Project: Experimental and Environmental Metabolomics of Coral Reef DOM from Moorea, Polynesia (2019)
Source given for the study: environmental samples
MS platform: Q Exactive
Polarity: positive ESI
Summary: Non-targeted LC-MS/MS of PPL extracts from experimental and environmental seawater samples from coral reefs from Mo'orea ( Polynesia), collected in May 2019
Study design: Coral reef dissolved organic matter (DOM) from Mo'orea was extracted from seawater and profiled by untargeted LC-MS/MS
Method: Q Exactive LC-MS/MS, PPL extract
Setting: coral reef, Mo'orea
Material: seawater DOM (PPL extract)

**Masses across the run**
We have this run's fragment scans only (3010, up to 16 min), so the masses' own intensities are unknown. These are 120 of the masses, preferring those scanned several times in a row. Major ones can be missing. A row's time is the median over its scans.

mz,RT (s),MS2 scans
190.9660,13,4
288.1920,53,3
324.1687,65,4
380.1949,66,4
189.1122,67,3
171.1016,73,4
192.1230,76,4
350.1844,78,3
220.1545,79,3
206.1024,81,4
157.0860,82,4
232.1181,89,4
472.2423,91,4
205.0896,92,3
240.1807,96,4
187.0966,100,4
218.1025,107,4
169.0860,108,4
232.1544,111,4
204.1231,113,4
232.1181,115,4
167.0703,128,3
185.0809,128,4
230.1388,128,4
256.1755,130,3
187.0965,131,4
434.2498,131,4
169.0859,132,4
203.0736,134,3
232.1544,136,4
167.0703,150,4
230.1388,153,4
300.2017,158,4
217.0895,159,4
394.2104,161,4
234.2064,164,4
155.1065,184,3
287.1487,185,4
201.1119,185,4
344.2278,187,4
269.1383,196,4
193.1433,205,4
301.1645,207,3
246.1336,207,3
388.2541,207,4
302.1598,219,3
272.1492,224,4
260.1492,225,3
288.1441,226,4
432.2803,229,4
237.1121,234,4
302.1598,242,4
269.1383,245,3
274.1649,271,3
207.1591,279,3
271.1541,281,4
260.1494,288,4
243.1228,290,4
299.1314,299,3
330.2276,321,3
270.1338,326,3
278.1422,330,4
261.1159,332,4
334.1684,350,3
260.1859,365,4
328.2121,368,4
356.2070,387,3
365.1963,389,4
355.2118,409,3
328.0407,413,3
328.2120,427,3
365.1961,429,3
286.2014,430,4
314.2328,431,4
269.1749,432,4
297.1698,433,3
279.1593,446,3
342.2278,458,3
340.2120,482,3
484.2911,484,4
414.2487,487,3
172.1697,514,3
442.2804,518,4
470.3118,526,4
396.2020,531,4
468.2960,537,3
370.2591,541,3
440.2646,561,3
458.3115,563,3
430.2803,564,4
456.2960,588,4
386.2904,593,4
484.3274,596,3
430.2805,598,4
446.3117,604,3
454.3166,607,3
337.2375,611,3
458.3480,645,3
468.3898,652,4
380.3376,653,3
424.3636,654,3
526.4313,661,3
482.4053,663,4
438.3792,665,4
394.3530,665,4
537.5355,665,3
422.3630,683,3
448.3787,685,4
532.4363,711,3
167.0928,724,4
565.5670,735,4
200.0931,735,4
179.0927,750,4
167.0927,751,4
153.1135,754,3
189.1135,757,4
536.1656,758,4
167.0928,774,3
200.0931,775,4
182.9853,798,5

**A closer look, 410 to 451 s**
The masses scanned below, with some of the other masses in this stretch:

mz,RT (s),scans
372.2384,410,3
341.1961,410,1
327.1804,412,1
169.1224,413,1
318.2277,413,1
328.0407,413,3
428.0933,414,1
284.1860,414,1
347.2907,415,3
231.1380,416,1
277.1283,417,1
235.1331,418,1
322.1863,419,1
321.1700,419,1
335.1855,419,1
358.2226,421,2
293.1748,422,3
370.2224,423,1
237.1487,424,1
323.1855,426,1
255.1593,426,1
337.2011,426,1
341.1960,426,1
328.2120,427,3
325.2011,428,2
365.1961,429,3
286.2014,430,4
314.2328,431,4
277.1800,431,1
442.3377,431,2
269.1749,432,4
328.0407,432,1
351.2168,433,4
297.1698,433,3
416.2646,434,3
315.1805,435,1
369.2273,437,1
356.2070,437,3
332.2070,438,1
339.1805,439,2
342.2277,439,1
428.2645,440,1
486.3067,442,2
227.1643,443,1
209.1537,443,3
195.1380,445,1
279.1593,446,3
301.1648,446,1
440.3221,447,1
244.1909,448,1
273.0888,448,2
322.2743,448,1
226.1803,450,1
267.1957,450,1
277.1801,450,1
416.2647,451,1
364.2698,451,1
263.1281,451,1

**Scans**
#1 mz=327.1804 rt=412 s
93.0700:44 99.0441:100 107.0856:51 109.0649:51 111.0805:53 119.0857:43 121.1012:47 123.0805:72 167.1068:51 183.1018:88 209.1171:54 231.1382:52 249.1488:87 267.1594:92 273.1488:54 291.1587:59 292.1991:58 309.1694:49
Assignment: Composition C17H27O6+; not identified further.
Peak assignments:
- 93.0700 C7H9+
- 99.0441 C5H7O2+
- 107.0856 C8H11+
- 109.0649 C7H9O+
- 111.0805 C7H11O+
- 119.0857 C9H11+
- 183.1018 C10H15O3+
- 209.1171 C12H17O3+
- 231.1382 C15H19O2+
- 249.1488 C15H21O3+ (C2H6O3 lost)
- 267.1594 C15H23O4+ (C2H4O2 lost)
- 273.1488 C17H21O3+ (3 H2O lost)
- 291.1587 C17H23O4+ (2 H2O lost)
- 309.1694 C17H25O5+ (H2O lost)

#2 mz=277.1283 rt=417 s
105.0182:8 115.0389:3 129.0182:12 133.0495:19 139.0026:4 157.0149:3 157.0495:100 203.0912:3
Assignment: Level 2: Triethyl citrate | C12H20O7 | [M+H]+ | CCOC(=O)CC(O)(CC(=O)OCC)C(=O)OCC.
Peak assignments:
- 105.0182 C3H5O4+
- 115.0389 C5H7O3+
- 129.0182 C5H5O4+
- 133.0495 C5H9O4+
- 157.0495 C7H9O4+
- 203.0912 C9H15O5+ (C3H6O2 lost)

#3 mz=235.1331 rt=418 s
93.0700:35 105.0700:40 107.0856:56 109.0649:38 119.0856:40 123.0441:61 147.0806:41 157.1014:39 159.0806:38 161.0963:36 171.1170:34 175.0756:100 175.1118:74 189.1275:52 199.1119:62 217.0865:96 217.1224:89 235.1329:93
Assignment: Composition C14H19O3+; not identified further.
Peak assignments:
- 93.0700 C7H9+
- 105.0700 C8H9+
- 107.0856 C8H11+
- 109.0649 C7H9O+
- 119.0856 C9H11+
- 123.0441 C7H7O2+
- 147.0806 C10H11O+ (C4H8O2 lost)
- 157.1014 C12H13+ (C2H6O3 lost)
- 159.0806 C11H11O+ (C3H8O2 lost)
- 161.0963 C11H13O+ (C3H6O2 lost)
- 171.1170 C13H15+ (CH2O2 + H2O lost)
- 175.0756 C11H11O2+ (C3H8O lost)
- 175.1118 C12H15O+ (C2H4O2 lost)
- 189.1275 C13H17O+ (CH2O2 lost)
- 199.1119 C14H15O+ (2 H2O lost)
- 217.1224 C14H17O2+ (H2O lost)
- 235.1329 C14H19O3+ (precursor)

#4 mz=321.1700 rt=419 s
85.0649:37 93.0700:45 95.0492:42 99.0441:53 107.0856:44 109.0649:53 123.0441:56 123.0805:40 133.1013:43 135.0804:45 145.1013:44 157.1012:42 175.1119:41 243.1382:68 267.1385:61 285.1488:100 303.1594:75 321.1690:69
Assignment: Ion C18H25O5+, likely [M+H]+ of C18H24O5; structure open.
Peak assignments:
- 85.0649 C5H9O+
- 93.0700 C7H9+
- 95.0492 C6H7O+
- 99.0441 C5H7O2+
- 107.0856 C8H11+
- 109.0649 C7H9O+
- 123.0441 C7H7O2+
- 145.1013 C11H13+
- 157.1012 C12H13+
- 175.1119 C12H15O+
- 243.1382 C16H19O2+ (C2H6O3 lost)
- 267.1385 C18H19O2+ (3 H2O lost)
- 285.1488 C18H21O3+ (2 H2O lost)
- 303.1594 C18H23O4+ (H2O lost)
- 321.1690 C18H25O5+ (precursor)

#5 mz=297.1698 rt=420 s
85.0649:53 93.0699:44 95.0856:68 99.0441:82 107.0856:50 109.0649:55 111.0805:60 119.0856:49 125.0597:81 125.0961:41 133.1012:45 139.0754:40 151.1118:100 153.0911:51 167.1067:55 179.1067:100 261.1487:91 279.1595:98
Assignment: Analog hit: 7-methylidene-10-oxo-4-propan-2-ylundec-5-enoic acid | C=C(C=CC(CCC(=O)O)C(C)C)CCC(C)=O | [M+H]+ | delta +43.9898 | +CO2. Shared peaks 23, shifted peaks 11. Formula C16H24O5, [M+H]+. Treat the relationship as a lead only.
Peak assignments:
- 85.0649 C5H9O+
- 93.0699 C7H9+
- 95.0856 C7H11+
- 99.0441 C5H7O2+
- 107.0856 C8H11+
- 109.0649 C7H9O+
- 111.0805 C7H11O+
- 119.0856 C9H11+
- 139.0754 C8H11O2+
- 153.0911 C9H13O2+
- 179.1067 C11H15O2+
- 261.1487 C16H21O3+ (2 H2O lost)
- 279.1595 C16H23O4+ (H2O lost)

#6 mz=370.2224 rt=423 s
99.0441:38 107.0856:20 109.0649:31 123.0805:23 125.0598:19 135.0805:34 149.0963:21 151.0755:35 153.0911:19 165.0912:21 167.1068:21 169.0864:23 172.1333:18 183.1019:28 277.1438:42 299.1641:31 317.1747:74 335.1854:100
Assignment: Composition C19H32NO6+; not identified further.
Peak assignments:
- 99.0441 C5H7O2+
- 107.0856 C8H11+
- 109.0649 C7H9O+
- 151.0755 C9H11O2+
- 153.0911 C9H13O2+
- 169.0864 C9H13O3+
- 172.1333 C9H18NO2+
- 183.1019 C10H15O3+
- 277.1438 C16H21O4+
- 299.1641 C19H23O3+
- 317.1747 C19H25O4+ (2 H2O + NH3 lost)
- 335.1854 C19H27O5+ (H2O + NH3 lost)

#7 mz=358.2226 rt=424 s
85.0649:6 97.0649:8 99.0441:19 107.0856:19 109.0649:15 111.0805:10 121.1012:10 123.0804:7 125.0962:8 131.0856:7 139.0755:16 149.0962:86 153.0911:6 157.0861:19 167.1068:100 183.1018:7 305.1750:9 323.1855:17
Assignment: Composition C18H32NO6+; not identified further.
Peak assignments:
- 85.0649 C5H9O+
- 97.0649 C6H9O+
- 99.0441 C5H7O2+
- 107.0856 C8H11+
- 109.0649 C7H9O+
- 111.0805 C7H11O+
- 125.0962 C8H13O+
- 131.0856 C10H11+
- 139.0755 C8H11O2+
- 153.0911 C9H13O2+
- 157.0861 C8H13O3+
- 183.1018 C10H15O3+
- 305.1750 C18H25O4+ (2 H2O + NH3 lost)
- 323.1855 C18H27O5+ (H2O + NH3 lost)

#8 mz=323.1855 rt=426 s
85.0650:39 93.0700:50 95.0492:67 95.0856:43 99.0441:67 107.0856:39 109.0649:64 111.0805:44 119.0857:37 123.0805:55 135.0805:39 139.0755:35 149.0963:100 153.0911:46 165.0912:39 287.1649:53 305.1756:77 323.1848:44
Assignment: Composition C18H27O5+; not identified further.
Peak assignments:
- 85.0650 C5H9O+
- 93.0700 C7H9+
- 95.0492 C6H7O+
- 95.0856 C7H11+
- 99.0441 C5H7O2+
- 107.0856 C8H11+
- 109.0649 C7H9O+
- 111.0805 C7H11O+
- 119.0857 C9H11+
- 139.0755 C8H11O2+
- 153.0911 C9H13O2+
- 287.1649 C18H23O3+ (2 H2O lost)
- 305.1756 C18H25O4+ (H2O lost)
- 323.1848 C18H27O5+ (precursor)

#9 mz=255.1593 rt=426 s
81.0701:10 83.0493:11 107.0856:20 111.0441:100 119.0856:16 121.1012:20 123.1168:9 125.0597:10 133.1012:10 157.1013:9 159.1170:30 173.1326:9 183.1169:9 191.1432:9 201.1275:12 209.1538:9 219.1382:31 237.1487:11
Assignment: Ion C14H23O4+, likely [M+H]+ of C14H22O4; structure open.
Peak assignments:
- 81.0701 C6H9+
- 83.0493 C5H7O+
- 107.0856 C8H11+
- 111.0441 C6H7O2+
- 119.0856 C9H11+
- 123.1168 C9H15+
- 157.1013 C12H13+
- 159.1170 C12H15+
- 173.1326 C13H17+
- 183.1169 C14H15+
- 191.1432 C13H19O+ (CH2O2 + H2O lost)
- 201.1275 C14H17O+ (3 H2O lost)
- 209.1538 C13H21O2+ (CH2O2 lost)
- 219.1382 C14H19O2+ (2 H2O lost)
- 237.1487 C14H21O3+ (H2O lost)

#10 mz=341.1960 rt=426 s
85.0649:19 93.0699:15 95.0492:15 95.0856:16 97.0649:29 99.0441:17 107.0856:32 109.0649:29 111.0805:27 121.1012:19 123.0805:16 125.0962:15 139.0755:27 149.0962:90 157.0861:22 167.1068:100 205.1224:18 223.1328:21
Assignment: Composition C18H29O6+; not identified further.
Peak assignments:
- 85.0649 C5H9O+
- 93.0699 C7H9+
- 95.0492 C6H7O+
- 95.0856 C7H11+
- 97.0649 C6H9O+
- 99.0441 C5H7O2+
- 107.0856 C8H11+
- 109.0649 C7H9O+
- 111.0805 C7H11O+
- 125.0962 C8H13O+
- 139.0755 C8H11O2+
- 157.0861 C8H13O3+
- 205.1224 C13H17O2+
- 223.1328 C13H19O3+

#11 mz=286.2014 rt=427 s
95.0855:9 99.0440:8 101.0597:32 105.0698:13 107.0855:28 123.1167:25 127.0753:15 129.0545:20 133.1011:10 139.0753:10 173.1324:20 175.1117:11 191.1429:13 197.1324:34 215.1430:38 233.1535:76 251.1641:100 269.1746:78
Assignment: Ion C15H28NO4+, likely [M+NH4]+ of C15H24O4; structure open.
Peak assignments:
- 95.0855 C7H11+
- 99.0440 C5H7O2+
- 101.0597 C5H9O2+
- 105.0698 C8H9+
- 107.0855 C8H11+
- 123.1167 C9H15+
- 127.0753 C7H11O2+
- 129.0545 C6H9O3+
- 139.0753 C8H11O2+
- 173.1324 C13H17+
- 175.1117 C12H15O+
- 191.1429 C13H19O+
- 197.1324 C15H17+
- 215.1430 C15H19O+
- 233.1535 C15H21O2+ (2 H2O + NH3 lost)
- 251.1641 C15H23O3+ (H2O + NH3 lost)
- 269.1746 C15H25O4+ (NH3 lost)

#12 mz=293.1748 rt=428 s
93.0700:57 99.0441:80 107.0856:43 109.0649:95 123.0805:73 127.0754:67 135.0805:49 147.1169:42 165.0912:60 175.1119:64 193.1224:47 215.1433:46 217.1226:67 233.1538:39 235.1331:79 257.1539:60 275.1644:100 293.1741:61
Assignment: Composition C17H25O4+; not identified further.
Peak assignments:
- 93.0700 C7H9+
- 99.0441 C5H7O2+
- 107.0856 C8H11+
- 109.0649 C7H9O+
- 127.0754 C7H11O2+
- 147.1169 C11H15+
- 175.1119 C12H15O+
- 193.1224 C12H17O2+
- 215.1433 C15H19O+ (C2H6O3 lost)
- 217.1226 C14H17O2+ (C3H8O2 lost)
- 233.1538 C15H21O2+ (C2H4O2 lost)
- 235.1331 C14H19O3+ (C3H6O lost)
- 257.1539 C17H21O2+ (2 H2O lost)
- 275.1644 C17H23O3+ (H2O lost)
- 293.1741 C17H25O4+ (precursor)

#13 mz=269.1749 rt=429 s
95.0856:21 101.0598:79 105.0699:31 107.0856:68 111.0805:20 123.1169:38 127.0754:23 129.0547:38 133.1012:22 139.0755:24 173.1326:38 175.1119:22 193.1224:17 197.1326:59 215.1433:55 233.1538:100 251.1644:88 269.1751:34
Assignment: Elutes with scan 11, and the two masses fit one molecule, C15H24O4, as [M+NH4]+ there and [M+H]+ here. So this ion is probably C15H25O4+.
Peak assignments:
- 95.0856 C7H11+
- 101.0598 C5H9O2+
- 105.0699 C8H9+
- 107.0856 C8H11+
- 111.0805 C7H11O+
- 123.1169 C9H15+
- 127.0754 C7H11O2+
- 129.0547 C6H9O3+
- 139.0755 C8H11O2+
- 173.1326 C13H17+
- 175.1119 C12H15O+
- 193.1224 C12H17O2+ (C3H8O2 lost)
- 197.1326 C15H17+
- 215.1433 C15H19O+ (3 H2O lost)
- 233.1538 C15H21O2+ (2 H2O lost)
- 251.1644 C15H23O3+ (H2O lost)
- 269.1751 C15H25O4+ (precursor)

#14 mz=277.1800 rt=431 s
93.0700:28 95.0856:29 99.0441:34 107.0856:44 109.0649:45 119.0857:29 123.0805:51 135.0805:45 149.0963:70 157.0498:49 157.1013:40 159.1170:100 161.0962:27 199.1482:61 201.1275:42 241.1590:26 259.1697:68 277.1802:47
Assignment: Composition C17H25O3+; not identified further.
Peak assignments:
- 93.0700 C7H9+
- 95.0856 C7H11+
- 99.0441 C5H7O2+
- 107.0856 C8H11+
- 109.0649 C7H9O+
- 119.0857 C9H11+
- 157.1013 C12H13+
- 159.1170 C12H15+
- 161.0962 C11H13O+
- 199.1482 C15H19+ (C2H6O3 lost)
- 201.1275 C14H17O+ (C3H8O2 lost)
- 241.1590 C17H21O+ (2 H2O lost)
- 259.1697 C17H23O2+ (H2O lost)
- 277.1802 C17H25O3+ (precursor)

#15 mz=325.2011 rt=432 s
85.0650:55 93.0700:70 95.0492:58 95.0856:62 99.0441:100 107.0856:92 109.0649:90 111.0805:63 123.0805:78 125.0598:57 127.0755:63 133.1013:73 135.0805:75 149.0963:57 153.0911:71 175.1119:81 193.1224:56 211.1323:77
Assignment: Composition C18H29O5+; not identified further.
Peak assignments:
- 85.0650 C5H9O+
- 93.0700 C7H9+
- 95.0492 C6H7O+
- 95.0856 C7H11+
- 99.0441 C5H7O2+
- 107.0856 C8H11+
- 109.0649 C7H9O+
- 111.0805 C7H11O+
- 127.0755 C7H11O2+
- 153.0911 C9H13O2+
- 175.1119 C12H15O+
- 193.1224 C12H17O2+
- 211.1323 C12H19O3+

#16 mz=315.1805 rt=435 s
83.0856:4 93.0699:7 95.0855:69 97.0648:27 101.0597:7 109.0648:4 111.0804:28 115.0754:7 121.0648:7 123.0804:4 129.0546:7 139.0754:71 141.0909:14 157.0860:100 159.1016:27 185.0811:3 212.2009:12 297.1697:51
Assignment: Composition C16H27O6+; not identified further.
Peak assignments:
- 83.0856 C6H11+
- 93.0699 C7H9+
- 95.0855 C7H11+
- 97.0648 C6H9O+
- 101.0597 C5H9O2+
- 109.0648 C7H9O+
- 111.0804 C7H11O+
- 115.0754 C6H11O2+
- 121.0648 C8H9O+
- 129.0546 C6H9O3+
- 139.0754 C8H11O2+
- 141.0909 C8H13O2+
- 157.0860 C8H13O3+
- 159.1016 C8H15O3+
- 297.1697 C16H25O5+ (H2O lost)

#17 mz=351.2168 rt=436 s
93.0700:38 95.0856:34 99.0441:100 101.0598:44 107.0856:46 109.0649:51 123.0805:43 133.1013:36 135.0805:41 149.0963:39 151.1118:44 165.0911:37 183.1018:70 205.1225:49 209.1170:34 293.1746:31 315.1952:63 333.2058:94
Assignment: Composition C20H31O5+; not identified further.
Peak assignments:
- 93.0700 C7H9+
- 95.0856 C7H11+
- 99.0441 C5H7O2+
- 101.0598 C5H9O2+
- 107.0856 C8H11+
- 109.0649 C7H9O+
- 151.1118 C10H15O+
- 183.1018 C10H15O3+
- 205.1225 C13H17O2+
- 209.1170 C12H17O3+
- 293.1746 C17H25O4+ (C3H6O lost)
- 315.1952 C20H27O3+ (2 H2O lost)
- 333.2058 C20H29O4+ (H2O lost)

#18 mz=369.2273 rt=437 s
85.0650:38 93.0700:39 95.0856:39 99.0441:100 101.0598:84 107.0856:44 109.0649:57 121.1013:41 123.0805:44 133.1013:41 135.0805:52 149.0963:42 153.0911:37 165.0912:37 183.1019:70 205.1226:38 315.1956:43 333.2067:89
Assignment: Composition C20H33O6+; not identified further.
Peak assignments:
- 85.0650 C5H9O+
- 93.0700 C7H9+
- 95.0856 C7H11+
- 99.0441 C5H7O2+
- 101.0598 C5H9O2+
- 107.0856 C8H11+
- 109.0649 C7H9O+
- 153.0911 C9H13O2+
- 183.1019 C10H15O3+
- 205.1226 C13H17O2+
- 315.1956 C20H27O3+ (3 H2O lost)
- 333.2067 C20H29O4+ (2 H2O lost)

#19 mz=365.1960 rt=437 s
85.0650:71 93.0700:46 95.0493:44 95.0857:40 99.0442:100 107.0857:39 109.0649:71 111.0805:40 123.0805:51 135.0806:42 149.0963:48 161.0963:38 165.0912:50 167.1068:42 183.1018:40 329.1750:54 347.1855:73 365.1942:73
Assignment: Composition C20H29O6+; not identified further.
Peak assignments:
- 85.0650 C5H9O+
- 93.0700 C7H9+
- 95.0493 C6H7O+
- 95.0857 C7H11+
- 99.0442 C5H7O2+
- 107.0857 C8H11+
- 109.0649 C7H9O+
- 111.0805 C7H11O+
- 161.0963 C11H13O+
- 183.1018 C10H15O3+
- 329.1750 C20H25O4+ (2 H2O lost)
- 347.1855 C20H27O5+ (H2O lost)
- 365.1942 C20H29O6+ (precursor)

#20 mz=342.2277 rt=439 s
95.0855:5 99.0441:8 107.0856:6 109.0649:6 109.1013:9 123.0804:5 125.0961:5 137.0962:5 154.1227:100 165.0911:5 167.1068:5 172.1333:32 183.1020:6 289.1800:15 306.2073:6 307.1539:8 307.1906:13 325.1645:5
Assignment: Composition C18H32NO5+; not identified further.
Peak assignments:
- 95.0855 C7H11+
- 99.0441 C5H7O2+
- 107.0856 C8H11+
- 109.0649 C7H9O+
- 109.1013 C8H13+
- 125.0961 C8H13O+
- 137.0962 C9H13O+
- 154.1227 C9H16NO+
- 172.1333 C9H18NO2+
- 183.1020 C10H15O3+
- 289.1800 C18H25O3+ (2 H2O + NH3 lost)
- 306.2073 C18H28NO3+ (2 H2O lost)
- 307.1906 C18H27O4+ (H2O + NH3 lost)

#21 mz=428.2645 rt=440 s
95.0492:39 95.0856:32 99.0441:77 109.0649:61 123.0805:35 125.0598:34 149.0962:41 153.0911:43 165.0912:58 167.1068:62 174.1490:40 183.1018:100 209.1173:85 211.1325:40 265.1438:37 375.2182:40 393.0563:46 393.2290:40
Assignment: Composition C22H38NO7+; not identified further.
Peak assignments:
- 95.0492 C6H7O+
- 95.0856 C7H11+
- 99.0441 C5H7O2+
- 109.0649 C7H9O+
- 153.0911 C9H13O2+
- 174.1490 C9H20NO2+
- 183.1018 C10H15O3+
- 209.1173 C12H17O3+
- 211.1325 C12H19O3+
- 265.1438 C15H21O4+

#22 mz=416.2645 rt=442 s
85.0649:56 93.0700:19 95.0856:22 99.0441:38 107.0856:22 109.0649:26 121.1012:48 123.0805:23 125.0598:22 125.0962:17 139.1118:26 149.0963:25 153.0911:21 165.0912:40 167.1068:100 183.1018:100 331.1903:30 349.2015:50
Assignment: Ion C21H38NO7+, likely [M+NH4]+ of C21H34O7; structure open.
Peak assignments:
- 85.0649 C5H9O+
- 93.0700 C7H9+
- 95.0856 C7H11+
- 99.0441 C5H7O2+
- 107.0856 C8H11+
- 109.0649 C7H9O+
- 125.0962 C8H13O+
- 139.1118 C9H15O+
- 153.0911 C9H13O2+
- 183.1018 C10H15O3+
- 331.1903 C20H27O4+
- 349.2015 C20H29O5+

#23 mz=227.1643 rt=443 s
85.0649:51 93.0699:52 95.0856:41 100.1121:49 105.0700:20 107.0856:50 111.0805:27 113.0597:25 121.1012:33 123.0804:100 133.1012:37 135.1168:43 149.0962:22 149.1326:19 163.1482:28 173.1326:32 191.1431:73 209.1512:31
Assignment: Ion C13H23O3+, likely [M+H]+ of C13H22O3; structure open.
Peak assignments:
- 85.0649 C5H9O+
- 93.0699 C7H9+
- 95.0856 C7H11+
- 105.0700 C8H9+
- 107.0856 C8H11+
- 111.0805 C7H11O+
- 113.0597 C6H9O2+
- 135.1168 C10H15+ (C3H8O3 lost)
- 149.1326 C11H17+ (C2H6O3 lost)
- 163.1482 C12H19+ (CH2O2 + H2O lost)
- 173.1326 C13H17+ (3 H2O lost)
- 191.1431 C13H19O+ (2 H2O lost)

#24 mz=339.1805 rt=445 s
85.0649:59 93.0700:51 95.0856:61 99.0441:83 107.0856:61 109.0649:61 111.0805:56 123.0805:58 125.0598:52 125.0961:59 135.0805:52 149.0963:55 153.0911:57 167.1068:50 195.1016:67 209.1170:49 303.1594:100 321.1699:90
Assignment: Composition C18H27O6+; not identified further.
Peak assignments:
- 85.0649 C5H9O+
- 93.0700 C7H9+
- 95.0856 C7H11+
- 99.0441 C5H7O2+
- 107.0856 C8H11+
- 109.0649 C7H9O+
- 111.0805 C7H11O+
- 125.0961 C8H13O+
- 153.0911 C9H13O2+
- 195.1016 C11H15O3+
- 209.1170 C12H17O3+
- 303.1594 C18H23O4+ (2 H2O lost)
- 321.1699 C18H25O5+ (H2O lost)

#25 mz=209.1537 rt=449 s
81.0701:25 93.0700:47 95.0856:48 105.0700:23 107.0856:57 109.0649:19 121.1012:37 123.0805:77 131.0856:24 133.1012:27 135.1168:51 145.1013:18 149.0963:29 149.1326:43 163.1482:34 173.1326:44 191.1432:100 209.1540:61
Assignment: Composition C13H21O2+; not identified further.
Peak assignments:
- 81.0701 C6H9+
- 93.0700 C7H9+
- 95.0856 C7H11+
- 105.0700 C8H9+
- 107.0856 C8H11+
- 109.0649 C7H9O+
- 131.0856 C10H11+
- 135.1168 C10H15+ (C3H6O2 lost)
- 145.1013 C11H13+
- 149.1326 C11H17+ (C2H4O2 lost)
- 163.1482 C12H19+ (CH2O2 lost)
- 173.1326 C13H17+ (2 H2O lost)
- 191.1432 C13H19O+ (H2O lost)
- 209.1540 C13H21O2+ (precursor)

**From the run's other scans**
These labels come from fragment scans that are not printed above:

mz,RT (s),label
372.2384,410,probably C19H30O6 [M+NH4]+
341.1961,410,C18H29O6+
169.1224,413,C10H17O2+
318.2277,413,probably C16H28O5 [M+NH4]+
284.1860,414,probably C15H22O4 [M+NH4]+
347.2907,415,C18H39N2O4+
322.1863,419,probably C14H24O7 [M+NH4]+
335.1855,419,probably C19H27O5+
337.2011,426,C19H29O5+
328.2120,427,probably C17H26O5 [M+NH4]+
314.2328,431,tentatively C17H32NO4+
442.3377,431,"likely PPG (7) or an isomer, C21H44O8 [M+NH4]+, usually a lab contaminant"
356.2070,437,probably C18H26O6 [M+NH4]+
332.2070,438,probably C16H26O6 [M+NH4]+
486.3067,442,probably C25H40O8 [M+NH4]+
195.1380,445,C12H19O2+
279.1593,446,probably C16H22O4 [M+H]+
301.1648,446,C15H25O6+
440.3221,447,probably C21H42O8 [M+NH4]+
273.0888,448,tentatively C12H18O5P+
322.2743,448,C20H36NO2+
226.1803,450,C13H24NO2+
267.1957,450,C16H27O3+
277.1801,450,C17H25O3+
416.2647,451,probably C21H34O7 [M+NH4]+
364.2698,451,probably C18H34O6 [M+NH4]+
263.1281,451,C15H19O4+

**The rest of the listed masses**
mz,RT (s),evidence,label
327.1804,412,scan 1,C17H27O6+
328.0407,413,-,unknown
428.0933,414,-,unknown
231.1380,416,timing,probably [M+H-2H2O]+ of the molecule that gives 284.1860 (C15H22O4)
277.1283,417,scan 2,"putatively Triethyl citrate, C12H20O7 [M+H]+, usually a lab contaminant"
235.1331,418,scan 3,C14H19O3+
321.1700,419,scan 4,probably C18H24O5 [M+H]+
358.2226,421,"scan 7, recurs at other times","C18H32NO6+ (perhaps background, or a peak's tail)"
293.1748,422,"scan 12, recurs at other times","C17H25O4+ (perhaps background, or a peak's tail)"
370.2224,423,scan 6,C19H32NO6+
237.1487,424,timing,probably [M+H-H2O]+ of the molecule that gives 255.1593 (C14H22O4)
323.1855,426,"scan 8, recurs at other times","C18H27O5+ (perhaps background, or a peak's tail)"
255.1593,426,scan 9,probably C14H22O4 [M+H]+
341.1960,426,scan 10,C18H29O6+
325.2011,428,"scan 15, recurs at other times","C18H29O5+ (perhaps background, or a peak's tail)"
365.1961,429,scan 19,C20H29O6+
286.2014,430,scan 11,probably C15H24O4 [M+NH4]+
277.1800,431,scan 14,C17H25O3+
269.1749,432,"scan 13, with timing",probably [M+H]+ of the molecule that gives 286.2014 (C15H24O4)
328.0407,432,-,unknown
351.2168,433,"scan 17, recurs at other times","C20H31O5+ (perhaps background, or a peak's tail)"
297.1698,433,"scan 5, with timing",probably [M+H-H2O]+ of the molecule that gives 332.2070 (C16H26O6)
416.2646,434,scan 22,probably C21H34O7 [M+NH4]+
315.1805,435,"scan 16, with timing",probably [M+H]+ of the molecule that gives 332.2070 (C16H26O6)
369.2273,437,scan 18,C20H33O6+
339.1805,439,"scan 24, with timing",probably [M+H]+ of the molecule that gives 356.2070 (C18H26O6)
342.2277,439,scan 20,C18H32NO5+
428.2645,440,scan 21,C22H38NO7+
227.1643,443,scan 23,probably C13H22O3 [M+H]+
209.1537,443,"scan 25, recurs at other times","C13H21O2+ (perhaps background, or a peak's tail)"
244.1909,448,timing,probably [M+NH4]+ of the molecule that gives 227.1643 (C13H22O3)

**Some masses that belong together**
- At 414 s, 2 masses probably come from one molecule, C15H22O4: 284.1860 [M+NH4]+ and 231.1380 [M+H-2H2O]+.
- At 426 s, 2 masses probably come from one molecule, C14H22O4: 255.1593 [M+H]+ and 237.1487 [M+H-H2O]+.
- At 430 s, 2 masses probably come from one molecule, C15H24O4: 286.2014 [M+NH4]+ and 269.1749 [M+H]+.
- At 437 s, 2 masses probably come from one molecule, C18H26O6: 356.2070 [M+NH4]+ and 339.1805 [M+H]+.
- At 438 s, 3 masses probably come from one molecule, C16H26O6: 332.2070 [M+NH4]+, 315.1805 [M+H]+ and 297.1698 [M+H-H2O]+.
- At 443 s, 2 masses probably come from one molecule, C13H22O3: 227.1643 [M+H]+ and 244.1909 [M+NH4]+.